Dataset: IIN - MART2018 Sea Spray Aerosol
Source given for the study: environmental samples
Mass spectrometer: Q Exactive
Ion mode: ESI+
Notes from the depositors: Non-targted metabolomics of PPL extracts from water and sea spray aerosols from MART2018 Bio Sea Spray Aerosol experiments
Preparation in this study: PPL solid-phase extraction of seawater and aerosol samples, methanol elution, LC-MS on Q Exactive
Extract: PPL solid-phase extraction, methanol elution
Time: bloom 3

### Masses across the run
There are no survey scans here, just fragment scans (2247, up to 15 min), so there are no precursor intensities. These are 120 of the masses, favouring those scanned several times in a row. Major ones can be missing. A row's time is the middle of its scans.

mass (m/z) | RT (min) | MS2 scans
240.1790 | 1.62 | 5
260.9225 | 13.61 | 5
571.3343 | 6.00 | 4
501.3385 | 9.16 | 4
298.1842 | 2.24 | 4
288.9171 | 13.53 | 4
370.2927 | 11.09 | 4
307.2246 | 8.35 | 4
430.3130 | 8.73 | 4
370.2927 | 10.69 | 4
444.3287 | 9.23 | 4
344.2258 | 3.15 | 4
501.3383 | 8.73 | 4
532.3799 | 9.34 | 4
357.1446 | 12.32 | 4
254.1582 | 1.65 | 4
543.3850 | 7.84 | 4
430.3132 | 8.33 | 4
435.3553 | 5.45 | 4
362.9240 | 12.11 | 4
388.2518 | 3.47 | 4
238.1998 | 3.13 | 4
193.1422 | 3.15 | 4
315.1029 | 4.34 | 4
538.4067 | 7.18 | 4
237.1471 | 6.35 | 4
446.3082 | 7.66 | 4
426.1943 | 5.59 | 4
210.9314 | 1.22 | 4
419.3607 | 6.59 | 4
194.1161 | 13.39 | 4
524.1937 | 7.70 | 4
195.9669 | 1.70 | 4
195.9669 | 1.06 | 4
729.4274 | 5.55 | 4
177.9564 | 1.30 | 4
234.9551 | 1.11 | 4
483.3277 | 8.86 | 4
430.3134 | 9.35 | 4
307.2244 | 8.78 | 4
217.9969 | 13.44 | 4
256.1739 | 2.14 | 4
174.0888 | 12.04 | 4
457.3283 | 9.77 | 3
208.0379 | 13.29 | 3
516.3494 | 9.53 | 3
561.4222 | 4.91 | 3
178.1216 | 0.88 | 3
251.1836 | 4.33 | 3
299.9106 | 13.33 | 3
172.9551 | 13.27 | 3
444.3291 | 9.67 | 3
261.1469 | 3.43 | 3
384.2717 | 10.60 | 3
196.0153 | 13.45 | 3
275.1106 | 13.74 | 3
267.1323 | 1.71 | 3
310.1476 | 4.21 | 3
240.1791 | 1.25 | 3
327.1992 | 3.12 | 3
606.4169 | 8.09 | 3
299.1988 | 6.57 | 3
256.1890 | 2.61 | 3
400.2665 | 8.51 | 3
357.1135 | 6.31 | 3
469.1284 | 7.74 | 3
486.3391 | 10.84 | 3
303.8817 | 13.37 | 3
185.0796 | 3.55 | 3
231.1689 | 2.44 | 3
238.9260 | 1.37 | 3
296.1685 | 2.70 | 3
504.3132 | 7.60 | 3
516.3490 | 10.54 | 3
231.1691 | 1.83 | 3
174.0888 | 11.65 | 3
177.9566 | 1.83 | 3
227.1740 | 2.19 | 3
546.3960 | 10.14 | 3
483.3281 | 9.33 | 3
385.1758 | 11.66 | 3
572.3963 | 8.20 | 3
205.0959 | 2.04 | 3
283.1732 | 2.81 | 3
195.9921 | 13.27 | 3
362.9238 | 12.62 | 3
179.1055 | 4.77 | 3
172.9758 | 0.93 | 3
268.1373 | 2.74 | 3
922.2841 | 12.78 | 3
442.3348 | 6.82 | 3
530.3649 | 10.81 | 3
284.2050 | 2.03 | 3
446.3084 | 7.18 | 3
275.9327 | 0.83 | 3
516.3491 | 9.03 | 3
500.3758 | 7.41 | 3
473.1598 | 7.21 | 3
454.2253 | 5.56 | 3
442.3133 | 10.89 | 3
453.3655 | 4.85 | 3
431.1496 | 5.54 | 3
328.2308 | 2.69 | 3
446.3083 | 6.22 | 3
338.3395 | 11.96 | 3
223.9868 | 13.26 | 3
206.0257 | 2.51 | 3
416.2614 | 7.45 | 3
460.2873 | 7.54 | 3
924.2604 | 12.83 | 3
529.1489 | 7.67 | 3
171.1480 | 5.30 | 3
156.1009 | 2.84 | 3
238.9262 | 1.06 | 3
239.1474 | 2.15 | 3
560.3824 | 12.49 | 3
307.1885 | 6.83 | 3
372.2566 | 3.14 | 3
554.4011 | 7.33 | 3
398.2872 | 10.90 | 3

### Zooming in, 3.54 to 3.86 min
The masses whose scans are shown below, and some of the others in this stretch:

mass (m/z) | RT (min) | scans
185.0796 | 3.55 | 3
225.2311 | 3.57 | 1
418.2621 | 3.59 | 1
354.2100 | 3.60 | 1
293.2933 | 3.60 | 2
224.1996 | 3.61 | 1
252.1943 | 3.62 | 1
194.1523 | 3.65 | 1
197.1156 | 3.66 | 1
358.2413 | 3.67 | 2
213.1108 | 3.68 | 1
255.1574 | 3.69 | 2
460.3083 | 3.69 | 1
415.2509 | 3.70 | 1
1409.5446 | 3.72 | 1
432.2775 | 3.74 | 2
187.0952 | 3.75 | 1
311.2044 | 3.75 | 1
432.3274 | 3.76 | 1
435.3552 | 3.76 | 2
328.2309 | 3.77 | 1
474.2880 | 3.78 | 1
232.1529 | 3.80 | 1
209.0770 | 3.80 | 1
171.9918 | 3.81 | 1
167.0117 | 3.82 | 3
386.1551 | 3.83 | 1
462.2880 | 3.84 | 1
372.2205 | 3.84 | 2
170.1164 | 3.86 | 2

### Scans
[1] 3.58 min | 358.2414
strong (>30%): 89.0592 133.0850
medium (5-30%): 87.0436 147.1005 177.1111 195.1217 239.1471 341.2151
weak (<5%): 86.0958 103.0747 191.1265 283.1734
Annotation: Likely formula C15H32O8 ([M+NH4]+, ion C15H36NO8+). Estimated probability 0.99.
Peaks: 341.2151: C15H33O8+ loss of NH3 | 239.1471: C10H23O6+ | 195.1217: C8H19O5+ | 177.1111: C8H17O4+ | 147.1005: C7H15O3+ | 133.0850: C6H13O3+ | 103.0747: C5H11O2+ | 89.0592: C4H9O2+ | 87.0436: C4H7O2+

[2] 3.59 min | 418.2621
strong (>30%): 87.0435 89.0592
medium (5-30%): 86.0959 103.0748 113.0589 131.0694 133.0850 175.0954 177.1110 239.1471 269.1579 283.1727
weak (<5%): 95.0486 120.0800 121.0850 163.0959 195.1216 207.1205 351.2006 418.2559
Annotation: Likely formula C17H36O10 ([M+NH4]+, ion C17H40NO10+). Estimated probability 0.92.
Peaks: 283.1727: C12H27O7+ | 269.1579: C11H25O7+ | 239.1471: C10H23O6+ | 207.1205: C9H19O5+ | 195.1216: C8H19O5+ | 177.1110: C8H17O4+ | 175.0954: C8H15O4+ | 163.0959: C7H15O4+ | 133.0850: C6H13O3+ | 131.0694: C6H11O3+ | 113.0589: C6H9O2+ | 103.0748: C5H11O2+ | 89.0592: C4H9O2+ | 87.0435: C4H7O2+

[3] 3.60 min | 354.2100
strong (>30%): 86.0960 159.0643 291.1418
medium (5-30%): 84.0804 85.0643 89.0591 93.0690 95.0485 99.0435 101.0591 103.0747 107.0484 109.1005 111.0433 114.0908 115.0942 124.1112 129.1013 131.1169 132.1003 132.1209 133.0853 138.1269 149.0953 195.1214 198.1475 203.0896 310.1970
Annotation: Tentative composition C15H32NO8+. This ion alone may not settle the call. Estimated probability 0.66.
Peaks: 291.1418: C13H23O7+ | 195.1214: C8H19O5+ | 159.0643: C7H11O4+ | 149.0953: C10H13O+ | 138.1269: C9H16N+ | 133.0853: C6H13O3+ | 132.1003: C6H14NO2+ | 124.1112: C8H14N+ | 114.0908: C6H12NO+ | 111.0433: C6H7O2+ | 109.1005: C8H13+ | 107.0484: C7H7O+ | 103.0747: C5H11O2+ | 101.0591: C5H9O2+ | 99.0435: C5H7O2+ | 95.0485: C6H7O+ | 93.0690: C7H9+ | 89.0591: C4H9O2+ | 86.0960: C5H12N+ | 85.0643: C5H9O+ | 84.0804: C5H10N+

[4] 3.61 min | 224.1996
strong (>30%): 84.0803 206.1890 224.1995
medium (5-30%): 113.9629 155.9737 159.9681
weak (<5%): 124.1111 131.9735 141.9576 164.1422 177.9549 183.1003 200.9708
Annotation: Likely formula C14H25NO ([M+H]+, ion C14H26NO+). Estimated probability 0.85.
Peaks: 224.1995: C14H26NO+ (precursor) | 206.1890: C14H24N+ loss of H2O | 124.1111: C8H14N+ | 84.0803: C5H10N+

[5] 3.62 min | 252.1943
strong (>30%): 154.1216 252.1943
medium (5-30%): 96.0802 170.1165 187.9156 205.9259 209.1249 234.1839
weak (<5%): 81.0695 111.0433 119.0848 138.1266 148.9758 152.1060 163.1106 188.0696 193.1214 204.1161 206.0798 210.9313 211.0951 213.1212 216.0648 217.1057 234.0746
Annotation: Composition C15H26NO2+; not identified further. Estimated probability 0.99.
Peaks: 252.1943: C15H26NO2+ (precursor) | 234.1839: C15H24NO+ loss of H2O | 193.1214: C12H17O2+ loss of C3H9N | 170.1165: C9H16NO2+ loss of C6H10 | 163.1106: C11H15O+ loss of C4H11NO | 154.1216: C9H16NO+ loss of C6H10O | 96.0802: C6H10N+

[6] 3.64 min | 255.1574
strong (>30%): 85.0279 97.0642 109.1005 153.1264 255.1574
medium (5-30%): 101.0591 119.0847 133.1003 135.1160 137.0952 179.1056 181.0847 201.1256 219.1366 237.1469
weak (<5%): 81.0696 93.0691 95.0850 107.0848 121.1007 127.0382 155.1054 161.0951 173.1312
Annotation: Composition C14H23O4+; not identified further. Estimated probability 0.99.
Peaks: 255.1574: C14H23O4+ (precursor) | 237.1469: C14H21O3+ loss of H2O | 219.1366: C14H19O2+ loss of 2 H2O | 201.1256: C14H17O+ loss of 3 H2O | 181.0847: C10H13O3+ loss of C4H10O | 179.1056: C11H15O2+ loss of C3H8O2 | 173.1312: C13H17+ | 161.0951: C11H13O+ | 153.1264: C10H17O+ | 137.0952: C9H13O+ | 135.1160: C10H15+ | 133.1003: C10H13+ | 127.0382: C6H7O3+ | 119.0847: C9H11+ | 109.1005: C8H13+ | 107.0848: C8H11+ | 101.0591: C5H9O2+ | 97.0642: C6H9O+ | 95.0850: C7H11+ | 93.0691: C7H9+ | 85.0279: C4H5O2+

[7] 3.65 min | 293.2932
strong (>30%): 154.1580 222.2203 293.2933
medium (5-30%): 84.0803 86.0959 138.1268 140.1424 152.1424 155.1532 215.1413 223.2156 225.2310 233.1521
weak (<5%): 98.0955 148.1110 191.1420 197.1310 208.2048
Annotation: Composition C19H37N2+; not identified further. Estimated probability 1.00.
Peaks: 293.2933: C19H37N2+ (precursor) | 225.2310: C14H29N2+ loss of C5H8 | 223.2156: C14H27N2+ loss of C5H10 | 222.2203: C15H28N+ loss of C4H9N | 208.2048: C14H26N+ loss of C5H11N | 155.1532: C9H19N2+ | 154.1580: C10H20N+ | 152.1424: C10H18N+ | 148.1110: C10H14N+ | 140.1424: C9H18N+ | 138.1268: C9H16N+ | 86.0959: C5H12N+ | 84.0803: C5H10N+

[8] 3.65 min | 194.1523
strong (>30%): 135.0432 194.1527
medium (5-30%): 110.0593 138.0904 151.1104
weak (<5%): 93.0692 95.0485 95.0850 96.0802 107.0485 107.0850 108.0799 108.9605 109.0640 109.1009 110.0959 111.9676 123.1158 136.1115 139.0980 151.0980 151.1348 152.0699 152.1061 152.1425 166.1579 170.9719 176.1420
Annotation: Tentative composition C12H20NO+. This spectrum alone may not be enough to confirm it. Estimated probability 0.74.
Peaks: 194.1527: C12H20NO+ (precursor) | 176.1420: C12H18N+ loss of H2O | 166.1579: C11H20N+ loss of CO | 152.1425: C10H18N+ loss of C2H2O | 152.1061: C9H14NO+ loss of C3H6 | 151.1104: C10H15O+ loss of C2H5N | 138.0904: C8H12NO+ loss of C4H8 | 136.1115: C9H14N+ loss of C3H6O | 123.1158: C9H15+ loss of C3H5NO | 110.0959: C7H12N+ loss of C5H8O | 110.0593: C6H8NO+ loss of C6H12 | 109.1009: C8H13+ loss of C4H7NO | 109.0640: C7H9O+ loss of C5H11N | 108.0799: C7H10N+ loss of C5H10O | 107.0850: C8H11+ loss of C4H9NO | 107.0485: C7H7O+ loss of C5H13N | 96.0802: C6H10N+ loss of C6H10O | 95.0850: C7H11+ loss of C5H9NO | 95.0485: C6H7O+ loss of C6H13N | 93.0692: C7H9+

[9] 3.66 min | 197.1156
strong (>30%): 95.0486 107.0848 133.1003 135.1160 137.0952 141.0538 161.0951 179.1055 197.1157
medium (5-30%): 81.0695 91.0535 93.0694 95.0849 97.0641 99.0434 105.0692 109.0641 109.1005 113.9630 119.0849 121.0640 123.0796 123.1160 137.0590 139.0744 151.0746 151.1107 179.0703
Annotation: Likely Loliolide, CC1(C)CC(O)CC2(C)OC(=O)C=C12 or a close isomer (C11H16O3, [M+H]+). Estimated probability 0.78.
Possible structures for C11H16O3 [M+H]+ (probability): Loliolide, CC1(C)CC(O)CC2(C)OC(=O)C=C12 (41%) | something else (59%)
Peaks: 197.1157: C11H17O3+ (precursor) | 179.1055: C11H15O2+ loss of H2O | 161.0951: C11H13O+ loss of 2 H2O | 151.1107: C10H15O+ loss of CH2O2 | 151.0746: C9H11O2+ loss of C2H6O | 141.0538: C7H9O3+ loss of C4H8 | 139.0744: C8H11O2+ loss of C3H6O | 137.0952: C9H13O+ loss of C2H4O2 | 137.0590: C8H9O2+ loss of C3H8O | 135.1160: C10H15+ loss of CH2O3 | 133.1003: C10H13+ loss of CH2O2 + H2O | 123.1160: C9H15+ loss of C2H2O3 | 123.0796: C8H11O+ loss of C3H6O2 | 121.0640: C8H9O+ loss of C3H8O2 | 119.0849: C9H11+ loss of C2H6O3 | 109.1005: C8H13+ loss of C3H4O3 | 109.0641: C7H9O+ loss of C4H8O2 | 107.0848: C8H11+ loss of C3H6O3 | 105.0692: C8H9+ loss of C3H8O3 | 99.0434: C5H7O2+ loss of C6H10O | 97.0641: C6H9O+ | 95.0849: C7H11+ | 95.0486: C6H7O+ | 93.0694: C7H9+ | 91.0535: C7H7+ | 81.0695: C6H9+

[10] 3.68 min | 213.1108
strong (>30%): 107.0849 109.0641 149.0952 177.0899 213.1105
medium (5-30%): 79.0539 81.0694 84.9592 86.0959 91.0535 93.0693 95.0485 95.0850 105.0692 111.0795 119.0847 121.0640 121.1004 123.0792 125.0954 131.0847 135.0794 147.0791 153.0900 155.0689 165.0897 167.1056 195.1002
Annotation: Precursor loses H2O to 195.1002, 2 H2O to 177.0899, C2H4O2 to 153.0900, CH2O2 + H2O to 149.0952. Small ions: 167.1056 C10H15O2+, 155.0689 C8H11O3+, 153.0900 C9H13O2+, 149.0952 C10H13O+, 135.0794 C9H11O+, 125.0954 C8H13O+, 123.0792 C8H11O+, 121.1004 C9H13+, 121.0640 C8H9O+, 119.0847 C9H11+, 111.0795 C7H11O+, 109.0641 C7H9O+, 107.0849 C8H11+, 105.0692 C8H9+, 95.0850 C7H11+, 95.0485 C6H7O+, 93.0693 C7H9+, 91.0535 C7H7+, 81.0694 C6H9+, 79.0539 C6H7+. Possible markers: 91.0535 (benzyl or tropylium).

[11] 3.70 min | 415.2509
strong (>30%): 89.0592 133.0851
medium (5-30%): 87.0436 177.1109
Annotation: Tentative: Nonaethylene glycol (C18H38O10, [M+H]+), O(CCOCCO)CCOCCOCCOCCOCCOCCOCCO, or a close isomer.
Peaks: 177.1109: C8H17O4+ | 133.0851: C6H13O3+ | 89.0592: C4H9O2+ | 87.0436: C4H7O2+

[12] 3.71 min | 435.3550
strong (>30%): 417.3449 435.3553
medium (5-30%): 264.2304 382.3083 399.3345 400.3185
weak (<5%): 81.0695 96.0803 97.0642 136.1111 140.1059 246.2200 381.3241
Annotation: Likely formula C26H46N2O3 ([M+H]+, ion C26H47N2O3+). Estimated probability 0.87.
Possible structures for C26H46N2O3 [M+H]+ (probability): NCCC1CC(O)CCC1C=CC1CC(O)CC(C=CC2CCC(O)CC2CCN)C1 (16%) | OC12CCCCC3CCN4CCCC(CCCCCCC5CCN(CCC1)C2O5)C4O3 (in silico) (3%) | something else (81%)
Peaks: 435.3553: C26H47N2O3+ (precursor) | 417.3449: C26H45N2O2+ loss of H2O | 400.3185: C26H42NO2+ loss of H2O + NH3 | 399.3345: C26H43N2O+ loss of 2 H2O | 382.3083: C26H40NO+ loss of 2 H2O + NH3 | 381.3241: C26H41N2+ loss of 3 H2O | 264.2304: C17H30NO+ | 246.2200: C17H28N+ | 136.1111: C9H14N+ | 96.0803: C6H10N+

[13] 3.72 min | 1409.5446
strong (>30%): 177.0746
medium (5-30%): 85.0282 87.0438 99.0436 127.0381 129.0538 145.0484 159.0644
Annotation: Small ions: 159.0644 C7H11O4+, 145.0484 C6H9O4+, 129.0538 C6H9O3+, 127.0381 C6H7O3+, 99.0436 C5H7O2+, 87.0438 C4H7O2+, 85.0282 C4H5O2+.

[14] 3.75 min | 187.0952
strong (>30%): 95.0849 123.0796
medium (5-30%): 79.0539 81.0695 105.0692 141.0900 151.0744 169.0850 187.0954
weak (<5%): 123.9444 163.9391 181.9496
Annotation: Likely formula C9H14O4 ([M+H]+, ion C9H15O4+). Estimated probability 0.82.
Peaks: 187.0954: C9H15O4+ (precursor) | 169.0850: C9H13O3+ loss of H2O | 151.0744: C9H11O2+ loss of 2 H2O | 141.0900: C8H13O2+ loss of CH2O2 | 123.0796: C8H11O+ loss of CH2O2 + H2O | 105.0692: C8H9+ | 95.0849: C7H11+ loss of C2H4O4 | 81.0695: C6H9+ | 79.0539: C6H7+

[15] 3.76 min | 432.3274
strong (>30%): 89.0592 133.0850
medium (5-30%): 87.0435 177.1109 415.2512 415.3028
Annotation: Small ions: 133.0850 C6H13O3+, 89.0592 C4H9O2+, 87.0435 C4H7O2+. Possible markers: 133.0850 (polyethylene glycol unit), 89.0592 (polyethylene glycol unit).

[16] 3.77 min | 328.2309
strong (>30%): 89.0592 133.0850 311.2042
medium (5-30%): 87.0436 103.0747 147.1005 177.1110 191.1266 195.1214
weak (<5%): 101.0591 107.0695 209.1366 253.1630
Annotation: Likely formula C14H30O7 ([M+NH4]+, ion C14H34NO7+). Estimated probability 1.00.
Possible structures for C14H30O7 [M+NH4]+ (probability): OCCCOCCOCCOCCOCCOCCCO (10%) | OCCCOCCCOCCOCCOCCOCCO (in silico) (5%) | CC(O)COC(C)COCCOCCOCCOCCO (in silico) (4%) | something else (81%)
Peaks: 311.2042: C14H31O7+ loss of NH3 | 253.1630: C11H25O6+ loss of C3H9NO | 209.1366: C9H21O5+ | 195.1214: C8H19O5+ | 177.1110: C8H17O4+ | 147.1005: C7H15O3+ | 133.0850: C6H13O3+ | 103.0747: C5H11O2+ | 89.0592: C4H9O2+ | 87.0436: C4H7O2+

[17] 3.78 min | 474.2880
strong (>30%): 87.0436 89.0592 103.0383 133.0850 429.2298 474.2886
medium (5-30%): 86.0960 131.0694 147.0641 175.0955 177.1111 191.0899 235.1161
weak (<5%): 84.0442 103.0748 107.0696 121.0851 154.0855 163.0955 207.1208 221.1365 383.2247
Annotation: Likely formula C20H40O11 ([M+NH4]+, ion C20H44NO11+). Estimated probability 0.97.
Possible structures for C20H40O11 [M+NH4]+ (probability): CCOC(=O)COCCOCCOCCOCCOCCOCCOCCOCCO (in silico) (19%) | something else (81%)
Peaks: 474.2886: C20H44NO11+ (precursor) | 429.2298: C18H37O11+ loss of C2H7N | 383.2247: C17H35O9+ loss of C3H9NO2 | 235.1161: C10H19O6+ | 221.1365: C10H21O5+ | 207.1208: C9H19O5+ | 191.0899: C8H15O5+ | 177.1111: C8H17O4+ | 175.0955: C8H15O4+ | 163.0955: C7H15O4+ | 147.0641: C6H11O4+ | 133.0850: C6H13O3+ | 131.0694: C6H11O3+ | 103.0748: C5H11O2+ | 103.0383: C4H7O3+ | 89.0592: C4H9O2+ | 87.0436: C4H7O2+

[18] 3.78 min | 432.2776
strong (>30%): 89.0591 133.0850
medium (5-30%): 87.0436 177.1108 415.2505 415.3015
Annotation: Appears at about the same time as scan 11, and together they fit one molecule, C18H38O10, as [M+H]+ there and [M+NH4]+ here. Likely Nonaethylene glycol, OCCOCCOCCOCCOCCOCCOCCOCCOCCO (C18H38O10, [M+NH4]+). Estimated probability 0.88.
Possible structures for C18H38O10 [M+NH4]+ (probability): Nonaethylene glycol, OCCOCCOCCOCCOCCOCCOCCOCCOCCO (88%) | something else (12%)
Peaks: 415.2505: C18H39O10+ loss of NH3 | 177.1108: C8H17O4+ | 133.0850: C6H13O3+ | 89.0591: C4H9O2+ | 87.0436: C4H7O2+

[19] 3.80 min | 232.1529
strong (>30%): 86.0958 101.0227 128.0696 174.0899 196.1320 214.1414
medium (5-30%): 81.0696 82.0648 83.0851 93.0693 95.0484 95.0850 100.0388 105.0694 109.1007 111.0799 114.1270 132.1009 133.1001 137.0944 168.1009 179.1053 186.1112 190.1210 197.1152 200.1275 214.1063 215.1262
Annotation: Composition C11H22NO4+; not identified further. Estimated probability 0.98.
Peaks: 215.1262: C11H19O4+ loss of NH3 | 214.1414: C11H20NO3+ loss of H2O | 200.1275: C10H18NO3+ loss of CH4O | 197.1152: C11H17O3+ loss of H2O + NH3 | 196.1320: C11H18NO2+ loss of 2 H2O | 186.1112: C9H16NO3+ loss of C2H6O | 179.1053: C11H15O2+ loss of 2 H2O + NH3 | 168.1009: C9H14NO2+ | 137.0944: C9H13O+ | 133.1001: C10H13+ | 132.1009: C6H14NO2+ | 128.0696: C6H10NO2+ | 114.1270: C7H16N+ | 111.0799: C7H11O+ | 109.1007: C8H13+ | 105.0694: C8H9+ | 101.0227: C4H5O3+ | 100.0388: C4H6NO2+ | 95.0850: C7H11+ | 95.0484: C6H7O+ | 93.0693: C7H9+ | 86.0958: C5H12N+ | 83.0851: C6H11+ | 82.0648: C5H8N+ | 81.0696: C6H9+

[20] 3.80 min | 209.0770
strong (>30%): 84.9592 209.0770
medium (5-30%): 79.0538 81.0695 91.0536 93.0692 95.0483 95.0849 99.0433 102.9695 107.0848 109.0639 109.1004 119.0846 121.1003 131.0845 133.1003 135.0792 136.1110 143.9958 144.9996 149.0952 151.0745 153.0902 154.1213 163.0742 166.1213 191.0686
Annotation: Elutes with scan 14, and together they fit one molecule, C9H14O4, as [M+H]+ there and [M+Na]+ here. Going by this scan only: Small ions: 153.0902 C9H13O2+, 109.1004 C8H13+, 109.0639 C7H9O+, 107.0848 C8H11+, 99.0433 C5H7O2+, 95.0849 C7H11+, 95.0483 C6H7O+, 93.0692 C7H9+, 81.0695 C6H9+, 79.0538 C6H7+.

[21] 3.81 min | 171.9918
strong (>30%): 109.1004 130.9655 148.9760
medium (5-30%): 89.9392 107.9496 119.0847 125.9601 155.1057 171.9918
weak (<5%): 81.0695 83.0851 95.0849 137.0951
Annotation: Reads as inorganic or metal-containing ion. Estimated probability 0.80.

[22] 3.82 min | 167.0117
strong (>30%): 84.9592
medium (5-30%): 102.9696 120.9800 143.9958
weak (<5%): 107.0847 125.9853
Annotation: Reads as inorganic or metal-containing ion. Estimated probability 0.80.

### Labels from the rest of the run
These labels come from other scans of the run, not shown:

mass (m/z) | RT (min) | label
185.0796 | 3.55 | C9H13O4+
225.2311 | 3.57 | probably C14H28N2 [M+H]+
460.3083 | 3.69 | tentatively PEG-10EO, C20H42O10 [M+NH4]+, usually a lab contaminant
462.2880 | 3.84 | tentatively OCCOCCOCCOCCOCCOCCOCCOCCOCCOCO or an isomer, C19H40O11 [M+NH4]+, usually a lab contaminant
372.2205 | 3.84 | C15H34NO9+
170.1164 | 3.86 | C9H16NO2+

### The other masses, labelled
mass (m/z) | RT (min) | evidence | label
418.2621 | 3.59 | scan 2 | probably C17H36O10 [M+NH4]+
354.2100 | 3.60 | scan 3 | tentatively C15H32NO8+
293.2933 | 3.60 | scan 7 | C19H37N2+
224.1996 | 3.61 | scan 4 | probably C14H25NO [M+H]+
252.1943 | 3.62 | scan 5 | C15H26NO2+
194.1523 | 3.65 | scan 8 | tentatively C12H20NO+
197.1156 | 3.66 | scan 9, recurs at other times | likely Loliolide or an isomer, C11H16O3 [M+H]+ (perhaps background, or a peak's tail)
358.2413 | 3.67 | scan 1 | probably C15H32O8 [M+NH4]+
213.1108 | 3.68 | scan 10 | unknown
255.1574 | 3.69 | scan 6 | C14H23O4+
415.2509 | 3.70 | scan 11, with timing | probably [M+H]+ of the molecule that gives 432.2775 (likely Nonaethylene glycol), usually a lab contaminant
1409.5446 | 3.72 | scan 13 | unknown
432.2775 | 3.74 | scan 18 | likely Nonaethylene glycol, C18H38O10 [M+NH4]+, usually a lab contaminant
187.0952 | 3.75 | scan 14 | probably C9H14O4 [M+H]+
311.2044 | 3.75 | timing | probably [M+H]+ of the molecule that gives 328.2309 (C14H30O7)
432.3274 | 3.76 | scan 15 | unknown
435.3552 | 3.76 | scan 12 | probably C26H46N2O3 [M+H]+
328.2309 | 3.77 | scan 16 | probably C14H30O7 [M+NH4]+
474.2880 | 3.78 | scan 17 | probably C20H40O11 [M+NH4]+
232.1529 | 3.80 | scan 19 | C11H22NO4+
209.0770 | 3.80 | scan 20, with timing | probably [M+Na]+ of the molecule that gives 187.0952 (C9H14O4)
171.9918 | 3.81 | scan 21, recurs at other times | probably an inorganic or metal-containing ion (perhaps background, or a peak's tail)
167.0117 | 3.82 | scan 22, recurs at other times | probably an inorganic or metal-containing ion (perhaps background, or a peak's tail)
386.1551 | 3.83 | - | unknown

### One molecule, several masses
- At 3.74 min, 2 masses probably come from one molecule, likely Nonaethylene glycol (C18H38O10), usually a lab contaminant: 432.2775 [M+NH4]+ and 415.2509 [M+H]+.
- At 3.75 min, 2 masses probably come from one molecule, C9H14O4: 187.0952 [M+H]+ and 209.0770 [M+Na]+.
- At 3.77 min, 2 masses probably come from one molecule, C14H30O7: 328.2309 [M+NH4]+ and 311.2044 [M+H]+.